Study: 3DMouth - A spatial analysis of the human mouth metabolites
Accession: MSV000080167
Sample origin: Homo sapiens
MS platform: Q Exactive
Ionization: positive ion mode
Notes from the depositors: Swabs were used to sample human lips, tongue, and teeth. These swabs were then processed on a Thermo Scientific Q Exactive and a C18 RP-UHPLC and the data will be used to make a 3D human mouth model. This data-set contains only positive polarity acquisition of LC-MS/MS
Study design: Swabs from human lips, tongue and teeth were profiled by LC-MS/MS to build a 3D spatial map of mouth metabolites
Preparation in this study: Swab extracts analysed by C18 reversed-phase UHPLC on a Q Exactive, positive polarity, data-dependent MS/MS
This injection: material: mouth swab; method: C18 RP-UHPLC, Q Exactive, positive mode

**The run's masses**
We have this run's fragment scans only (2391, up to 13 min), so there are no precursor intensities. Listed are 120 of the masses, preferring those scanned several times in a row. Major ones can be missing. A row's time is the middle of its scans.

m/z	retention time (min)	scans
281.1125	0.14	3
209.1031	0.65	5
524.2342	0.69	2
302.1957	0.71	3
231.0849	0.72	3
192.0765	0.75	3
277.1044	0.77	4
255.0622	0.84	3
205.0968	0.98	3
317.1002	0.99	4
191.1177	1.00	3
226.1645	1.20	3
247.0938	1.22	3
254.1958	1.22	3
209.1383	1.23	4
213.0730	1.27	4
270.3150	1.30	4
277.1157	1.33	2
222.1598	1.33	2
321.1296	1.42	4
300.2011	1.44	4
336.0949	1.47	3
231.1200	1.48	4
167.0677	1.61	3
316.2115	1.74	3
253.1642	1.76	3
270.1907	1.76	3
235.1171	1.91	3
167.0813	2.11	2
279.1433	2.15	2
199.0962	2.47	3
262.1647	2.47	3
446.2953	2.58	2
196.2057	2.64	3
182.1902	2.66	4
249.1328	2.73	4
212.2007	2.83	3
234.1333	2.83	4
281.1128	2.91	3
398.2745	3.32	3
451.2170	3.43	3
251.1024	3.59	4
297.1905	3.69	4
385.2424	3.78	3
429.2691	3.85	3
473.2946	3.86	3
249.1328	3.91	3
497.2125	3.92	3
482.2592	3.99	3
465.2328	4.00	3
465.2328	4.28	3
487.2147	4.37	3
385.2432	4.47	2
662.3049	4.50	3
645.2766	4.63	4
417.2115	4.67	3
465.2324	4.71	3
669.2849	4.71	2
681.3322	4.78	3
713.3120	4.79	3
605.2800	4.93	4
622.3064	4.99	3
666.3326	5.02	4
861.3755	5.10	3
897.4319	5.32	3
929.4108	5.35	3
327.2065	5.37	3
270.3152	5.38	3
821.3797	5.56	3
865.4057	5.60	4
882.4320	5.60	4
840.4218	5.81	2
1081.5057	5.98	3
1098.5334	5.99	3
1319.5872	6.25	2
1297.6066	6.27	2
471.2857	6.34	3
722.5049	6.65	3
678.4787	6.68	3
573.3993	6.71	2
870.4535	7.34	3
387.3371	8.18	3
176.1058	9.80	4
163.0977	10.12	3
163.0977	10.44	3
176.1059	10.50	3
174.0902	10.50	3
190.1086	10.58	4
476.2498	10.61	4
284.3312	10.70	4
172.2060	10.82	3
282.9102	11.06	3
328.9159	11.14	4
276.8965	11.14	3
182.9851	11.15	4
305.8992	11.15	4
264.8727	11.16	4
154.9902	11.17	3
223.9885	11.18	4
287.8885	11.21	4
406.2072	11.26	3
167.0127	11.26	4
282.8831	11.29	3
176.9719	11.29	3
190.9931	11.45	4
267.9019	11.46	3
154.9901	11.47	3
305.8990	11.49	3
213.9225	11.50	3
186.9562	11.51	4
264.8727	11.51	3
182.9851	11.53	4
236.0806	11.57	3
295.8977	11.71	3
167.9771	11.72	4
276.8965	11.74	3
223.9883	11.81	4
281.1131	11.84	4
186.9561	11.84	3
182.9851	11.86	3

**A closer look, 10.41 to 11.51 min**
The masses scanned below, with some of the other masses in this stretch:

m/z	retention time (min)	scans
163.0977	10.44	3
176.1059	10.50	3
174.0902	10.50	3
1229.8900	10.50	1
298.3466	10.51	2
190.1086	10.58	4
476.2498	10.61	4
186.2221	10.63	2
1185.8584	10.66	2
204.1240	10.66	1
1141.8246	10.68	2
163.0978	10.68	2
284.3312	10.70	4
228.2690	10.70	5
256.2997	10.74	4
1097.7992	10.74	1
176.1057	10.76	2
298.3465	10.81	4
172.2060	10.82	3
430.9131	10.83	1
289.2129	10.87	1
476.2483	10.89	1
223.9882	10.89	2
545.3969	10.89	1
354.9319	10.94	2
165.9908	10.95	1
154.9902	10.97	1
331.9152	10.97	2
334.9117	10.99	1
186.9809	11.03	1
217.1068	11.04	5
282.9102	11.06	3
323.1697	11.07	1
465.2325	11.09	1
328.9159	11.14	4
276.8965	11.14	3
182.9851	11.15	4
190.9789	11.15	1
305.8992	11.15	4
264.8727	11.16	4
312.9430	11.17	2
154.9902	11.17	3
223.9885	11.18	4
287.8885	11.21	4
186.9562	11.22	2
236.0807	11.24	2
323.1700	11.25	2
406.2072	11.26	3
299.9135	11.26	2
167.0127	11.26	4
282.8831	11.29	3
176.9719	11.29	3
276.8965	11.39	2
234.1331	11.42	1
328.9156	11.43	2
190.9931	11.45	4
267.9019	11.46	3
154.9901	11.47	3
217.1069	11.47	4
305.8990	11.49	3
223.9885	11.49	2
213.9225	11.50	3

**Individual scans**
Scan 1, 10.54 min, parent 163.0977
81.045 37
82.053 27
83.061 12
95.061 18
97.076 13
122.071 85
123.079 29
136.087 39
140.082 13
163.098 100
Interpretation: The ion is C8H11N4+. Estimated probability 1.00.
Annotated peaks:
- 81.045 C4H5N2+ loss of C4H6N2
- 83.061 C4H7N2+ loss of C4H4N2
- 95.061 C5H7N2+ loss of C3H4N2
- 97.076 C5H9N2+ loss of C3H2N2
- 122.071 C6H8N3+ loss of C2H3N
- 136.087 C7H10N3+ loss of HCN
- 163.098 C8H11N4+ precursor

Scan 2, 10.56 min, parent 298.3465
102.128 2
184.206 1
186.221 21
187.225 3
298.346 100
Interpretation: The ion is C20H44N+. Estimated probability 0.97.
Annotated peaks:
- 102.128 C6H16N+
- 186.221 C12H28N+
- 298.346 C20H44N+ precursor

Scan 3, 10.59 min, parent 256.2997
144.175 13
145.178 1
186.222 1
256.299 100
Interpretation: The ion is C17H38N+. Estimated probability 1.00.
Annotated peaks:
- 144.175 C9H22N+
- 186.222 C12H28N+ loss of C5H10
- 256.299 C17H38N+ precursor

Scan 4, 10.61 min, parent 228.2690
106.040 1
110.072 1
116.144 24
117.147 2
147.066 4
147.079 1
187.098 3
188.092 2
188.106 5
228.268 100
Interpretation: The ion is C15H34N+. Estimated probability 0.96. Likely class: Organonitrogen compounds.
Annotated peaks:
- 116.144 C7H18N+
- 228.268 C15H34N+ precursor

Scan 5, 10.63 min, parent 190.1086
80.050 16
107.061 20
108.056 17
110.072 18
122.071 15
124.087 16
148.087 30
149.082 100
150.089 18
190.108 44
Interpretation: The ion is C9H12N5+. Estimated probability 0.97.
Annotated peaks:
- 80.050 C5H6N+
- 107.061 C6H7N2+ loss of C3H5N3
- 108.056 C5H6N3+ loss of C4H6N2
- 110.072 C5H8N3+ loss of C4H4N2
- 122.071 C6H8N3+ loss of C3H4N2
- 124.087 C6H10N3+ loss of C3H2N2
- 148.087 C8H10N3+ loss of CH2N2
- 149.082 C7H9N4+ loss of C2H3N
- 190.108 C9H12N5+ precursor

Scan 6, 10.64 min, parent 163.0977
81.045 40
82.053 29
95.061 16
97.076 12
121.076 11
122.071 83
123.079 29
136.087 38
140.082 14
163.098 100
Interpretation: The ion is C8H11N4+. Estimated probability 1.00.
Annotated peaks:
- 81.045 C4H5N2+ loss of C4H6N2
- 95.061 C5H7N2+ loss of C3H4N2
- 97.076 C5H9N2+ loss of C3H2N2
- 121.076 C7H9N2+ loss of CH2N2
- 122.071 C6H8N3+ loss of C2H3N
- 136.087 C7H10N3+ loss of HCN
- 163.098 C8H11N4+ precursor

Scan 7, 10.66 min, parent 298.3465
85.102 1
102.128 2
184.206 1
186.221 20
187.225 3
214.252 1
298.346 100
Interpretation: The ion is C20H44N+. Estimated probability 0.97. Likely class: Organonitrogen compounds.
Annotated peaks:
- 102.128 C6H16N+
- 186.221 C12H28N+
- 298.346 C20H44N+ precursor

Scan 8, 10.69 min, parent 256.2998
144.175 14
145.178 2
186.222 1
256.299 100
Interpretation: The ion is C17H38N+. Estimated probability 1.00.
Annotated peaks:
- 144.175 C9H22N+
- 186.222 C12H28N+ loss of C5H10
- 256.299 C17H38N+ precursor

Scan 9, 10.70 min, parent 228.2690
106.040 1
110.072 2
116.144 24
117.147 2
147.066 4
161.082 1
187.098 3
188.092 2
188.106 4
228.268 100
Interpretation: The ion is C15H34N+. Estimated probability 0.96.
Annotated peaks:
- 116.144 C7H18N+
- 228.268 C15H34N+ precursor

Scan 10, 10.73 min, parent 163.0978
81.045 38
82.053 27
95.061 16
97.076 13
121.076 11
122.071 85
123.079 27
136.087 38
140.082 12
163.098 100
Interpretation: The ion is C8H11N4+. Estimated probability 1.00.
Annotated peaks:
- 81.045 C4H5N2+ loss of C4H6N2
- 95.061 C5H7N2+ loss of C3H4N2
- 97.076 C5H9N2+ loss of C3H2N2
- 121.076 C7H9N2+ loss of CH2N2
- 122.071 C6H8N3+ loss of C2H3N
- 136.087 C7H10N3+ loss of HCN
- 163.098 C8H11N4+ precursor

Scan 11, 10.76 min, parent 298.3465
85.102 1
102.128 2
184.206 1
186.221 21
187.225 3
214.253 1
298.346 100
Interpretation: The ion is C20H44N+. Estimated probability 0.97. Likely class: Organonitrogen compounds.
Annotated peaks:
- 102.128 C6H16N+
- 186.221 C12H28N+
- 298.346 C20H44N+ precursor

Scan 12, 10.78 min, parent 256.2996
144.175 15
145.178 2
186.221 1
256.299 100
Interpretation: The ion is C17H38N+. Estimated probability 1.00. Likely class: Organonitrogen compounds.
Annotated peaks:
- 144.175 C9H22N+
- 186.221 C12H28N+ loss of C5H10
- 256.299 C17H38N+ precursor

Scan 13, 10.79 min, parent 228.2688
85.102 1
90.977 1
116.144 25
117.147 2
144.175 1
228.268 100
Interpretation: The ion is C15H34N+. Estimated probability 0.98.
Annotated peaks:
- 116.144 C7H18N+
- 228.268 C15H34N+ precursor

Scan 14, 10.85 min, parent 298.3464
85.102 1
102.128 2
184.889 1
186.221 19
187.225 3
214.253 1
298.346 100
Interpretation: The ion is C20H44N+. Estimated probability 0.97.
Annotated peaks:
- 102.128 C6H16N+
- 186.221 C12H28N+
- 298.346 C20H44N+ precursor

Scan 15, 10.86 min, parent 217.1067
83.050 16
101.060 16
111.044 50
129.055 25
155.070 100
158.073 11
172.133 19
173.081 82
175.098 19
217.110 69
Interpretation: The ion is C10H17O5+. Estimated probability 0.99.
Annotated peaks:
- 83.050 C5H7O+
- 101.060 C5H9O2+
- 111.044 C6H7O2+
- 129.055 C6H9O3+ loss of C4H8O2
- 175.098 C8H15O4+ loss of C2H2O
- 217.110 C10H17O5+ precursor

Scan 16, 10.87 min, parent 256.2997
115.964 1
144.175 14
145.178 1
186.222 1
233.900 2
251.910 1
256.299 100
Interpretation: The ion is C17H38N+. Estimated probability 1.00.
Annotated peaks:
- 144.175 C9H22N+
- 186.222 C12H28N+ loss of C5H10
- 256.299 C17H38N+ precursor

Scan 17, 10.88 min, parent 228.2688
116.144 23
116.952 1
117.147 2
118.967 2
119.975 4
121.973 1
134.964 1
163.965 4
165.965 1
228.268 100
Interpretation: The ion is C15H34N+. Estimated probability 1.00.
Annotated peaks:
- 116.144 C7H18N+
- 228.268 C15H34N+ precursor

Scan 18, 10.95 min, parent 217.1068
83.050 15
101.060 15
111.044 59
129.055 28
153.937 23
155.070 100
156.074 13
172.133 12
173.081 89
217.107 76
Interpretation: The ion is C10H17O5+. Estimated probability 0.99.
Annotated peaks:
- 83.050 C5H7O+
- 101.060 C5H9O2+
- 111.044 C6H7O2+
- 129.055 C6H9O3+ loss of C4H8O2
- 217.107 C10H17O5+ precursor

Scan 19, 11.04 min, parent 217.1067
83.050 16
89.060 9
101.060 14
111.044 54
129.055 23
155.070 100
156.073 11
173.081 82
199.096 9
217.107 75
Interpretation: The ion is C10H17O5+. Estimated probability 0.99.
Annotated peaks:
- 83.050 C5H7O+
- 89.060 C4H9O2+
- 101.060 C5H9O2+
- 111.044 C6H7O2+
- 129.055 C6H9O3+ loss of C4H8O2
- 199.096 C10H15O4+ loss of H2O
- 217.107 C10H17O5+ precursor

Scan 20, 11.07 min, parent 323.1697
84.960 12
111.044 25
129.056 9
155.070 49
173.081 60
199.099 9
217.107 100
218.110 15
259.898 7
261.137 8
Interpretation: The ion is C14H27O8+. Estimated probability 0.98.
Annotated peaks:
- 111.044 C6H7O2+
- 129.056 C6H9O3+
- 217.107 C10H17O5+

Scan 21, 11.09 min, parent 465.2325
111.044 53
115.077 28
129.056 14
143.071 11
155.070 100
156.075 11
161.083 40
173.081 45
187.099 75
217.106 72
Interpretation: Likely formula C21H36O11 ([M+H]+, ion C21H37O11+). Estimated probability 0.89. Likely class: Carboxylic acids and derivatives.
Annotated peaks:
- 111.044 C6H7O2+
- 115.077 C6H11O2+
- 129.056 C6H9O3+
- 143.071 C7H11O3+
- 217.106 C10H17O5+

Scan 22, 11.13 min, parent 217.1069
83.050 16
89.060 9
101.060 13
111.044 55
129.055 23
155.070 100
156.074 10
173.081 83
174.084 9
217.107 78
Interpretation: The ion is C10H17O5+. Estimated probability 0.99.
Annotated peaks:
- 83.050 C5H7O+
- 89.060 C4H9O2+
- 101.060 C5H9O2+
- 111.044 C6H7O2+
- 129.055 C6H9O3+ loss of C4H8O2
- 217.107 C10H17O5+ precursor

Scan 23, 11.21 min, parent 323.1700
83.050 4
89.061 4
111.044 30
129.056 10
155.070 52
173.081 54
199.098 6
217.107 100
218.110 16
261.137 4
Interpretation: The ion is C14H27O8+. Estimated probability 0.98.
Annotated peaks:
- 111.044 C6H7O2+
- 129.056 C6H9O3+
- 217.107 C10H17O5+

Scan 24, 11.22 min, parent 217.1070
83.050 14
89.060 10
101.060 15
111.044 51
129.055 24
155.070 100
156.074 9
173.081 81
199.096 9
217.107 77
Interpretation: The ion is C10H17O5+. Estimated probability 0.99.
Annotated peaks:
- 83.050 C5H7O+
- 89.060 C4H9O2+
- 101.060 C5H9O2+
- 111.044 C6H7O2+
- 129.055 C6H9O3+ loss of C4H8O2
- 199.096 C10H15O4+ loss of H2O
- 217.107 C10H17O5+ precursor

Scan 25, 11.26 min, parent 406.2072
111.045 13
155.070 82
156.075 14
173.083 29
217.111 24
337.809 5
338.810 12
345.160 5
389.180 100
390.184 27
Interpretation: The ion is C18H32NO9+. Estimated probability 0.99.
Annotated peaks:
- 111.045 C6H7O2+
- 389.180 C18H29O9+ loss of NH3

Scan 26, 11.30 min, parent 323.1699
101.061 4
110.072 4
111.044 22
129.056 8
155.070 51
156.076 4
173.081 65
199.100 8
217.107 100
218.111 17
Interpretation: The ion is C14H27O8+. Estimated probability 0.98.
Annotated peaks:
- 111.044 C6H7O2+
- 129.056 C6H9O3+
- 217.107 C10H17O5+

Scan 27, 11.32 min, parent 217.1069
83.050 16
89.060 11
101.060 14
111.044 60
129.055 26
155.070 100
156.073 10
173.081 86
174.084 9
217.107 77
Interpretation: The ion is C10H17O5+. Estimated probability 0.99.
Annotated peaks:
- 83.050 C5H7O+
- 89.060 C4H9O2+
- 101.060 C5H9O2+
- 111.044 C6H7O2+
- 129.055 C6H9O3+ loss of C4H8O2
- 217.107 C10H17O5+ precursor

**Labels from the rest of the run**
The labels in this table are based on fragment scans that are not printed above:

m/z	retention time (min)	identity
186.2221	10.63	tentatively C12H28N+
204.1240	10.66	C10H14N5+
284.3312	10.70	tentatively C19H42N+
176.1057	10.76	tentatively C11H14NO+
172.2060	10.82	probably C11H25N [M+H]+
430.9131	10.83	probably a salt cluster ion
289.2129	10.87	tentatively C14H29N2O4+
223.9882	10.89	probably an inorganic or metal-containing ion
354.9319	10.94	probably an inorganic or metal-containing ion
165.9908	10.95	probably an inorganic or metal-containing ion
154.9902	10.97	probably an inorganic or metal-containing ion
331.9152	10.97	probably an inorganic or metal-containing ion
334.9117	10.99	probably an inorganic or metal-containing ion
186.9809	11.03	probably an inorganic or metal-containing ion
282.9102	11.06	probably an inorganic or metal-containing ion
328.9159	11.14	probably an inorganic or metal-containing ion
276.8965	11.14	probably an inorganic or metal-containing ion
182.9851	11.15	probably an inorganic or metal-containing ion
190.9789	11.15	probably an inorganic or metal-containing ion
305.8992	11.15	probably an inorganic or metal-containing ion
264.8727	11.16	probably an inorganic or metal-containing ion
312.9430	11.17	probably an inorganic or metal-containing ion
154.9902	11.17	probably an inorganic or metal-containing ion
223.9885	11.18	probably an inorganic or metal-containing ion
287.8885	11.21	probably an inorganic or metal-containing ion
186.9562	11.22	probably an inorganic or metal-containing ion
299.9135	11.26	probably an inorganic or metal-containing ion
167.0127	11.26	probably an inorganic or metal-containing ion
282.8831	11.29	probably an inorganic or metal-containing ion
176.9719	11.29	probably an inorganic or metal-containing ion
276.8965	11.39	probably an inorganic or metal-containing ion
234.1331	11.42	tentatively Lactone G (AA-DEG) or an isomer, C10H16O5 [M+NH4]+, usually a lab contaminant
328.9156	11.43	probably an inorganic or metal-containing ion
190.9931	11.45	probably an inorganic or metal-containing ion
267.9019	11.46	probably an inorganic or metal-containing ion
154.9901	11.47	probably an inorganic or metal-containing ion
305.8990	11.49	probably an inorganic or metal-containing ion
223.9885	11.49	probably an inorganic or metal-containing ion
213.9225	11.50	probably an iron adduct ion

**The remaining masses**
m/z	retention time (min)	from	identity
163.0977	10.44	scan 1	C8H11N4+
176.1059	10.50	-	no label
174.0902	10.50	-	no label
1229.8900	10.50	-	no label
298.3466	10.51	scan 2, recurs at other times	C20H44N+ (perhaps background, or a peak's tail)
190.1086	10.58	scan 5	C9H12N5+
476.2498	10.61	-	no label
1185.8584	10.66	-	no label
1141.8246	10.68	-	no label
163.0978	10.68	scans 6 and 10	C8H11N4+
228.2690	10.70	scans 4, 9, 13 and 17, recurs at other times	C15H34N+ (perhaps background, or a peak's tail)
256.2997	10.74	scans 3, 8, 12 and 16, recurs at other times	C17H38N+ (perhaps background, or a peak's tail)
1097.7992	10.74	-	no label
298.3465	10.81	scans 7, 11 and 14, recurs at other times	C20H44N+ (perhaps background, or a peak's tail)
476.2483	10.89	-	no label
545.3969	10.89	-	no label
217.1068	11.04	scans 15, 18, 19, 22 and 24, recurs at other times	C10H17O5+ (perhaps background, or a peak's tail)
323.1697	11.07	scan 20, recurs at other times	C14H27O8+ (perhaps background, or a peak's tail)
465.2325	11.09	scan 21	probably C21H36O11 [M+H]+
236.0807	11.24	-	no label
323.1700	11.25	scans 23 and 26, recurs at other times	C14H27O8+ (perhaps background, or a peak's tail)
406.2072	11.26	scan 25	C18H32NO9+
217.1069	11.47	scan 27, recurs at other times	C10H17O5+ (perhaps background, or a peak's tail)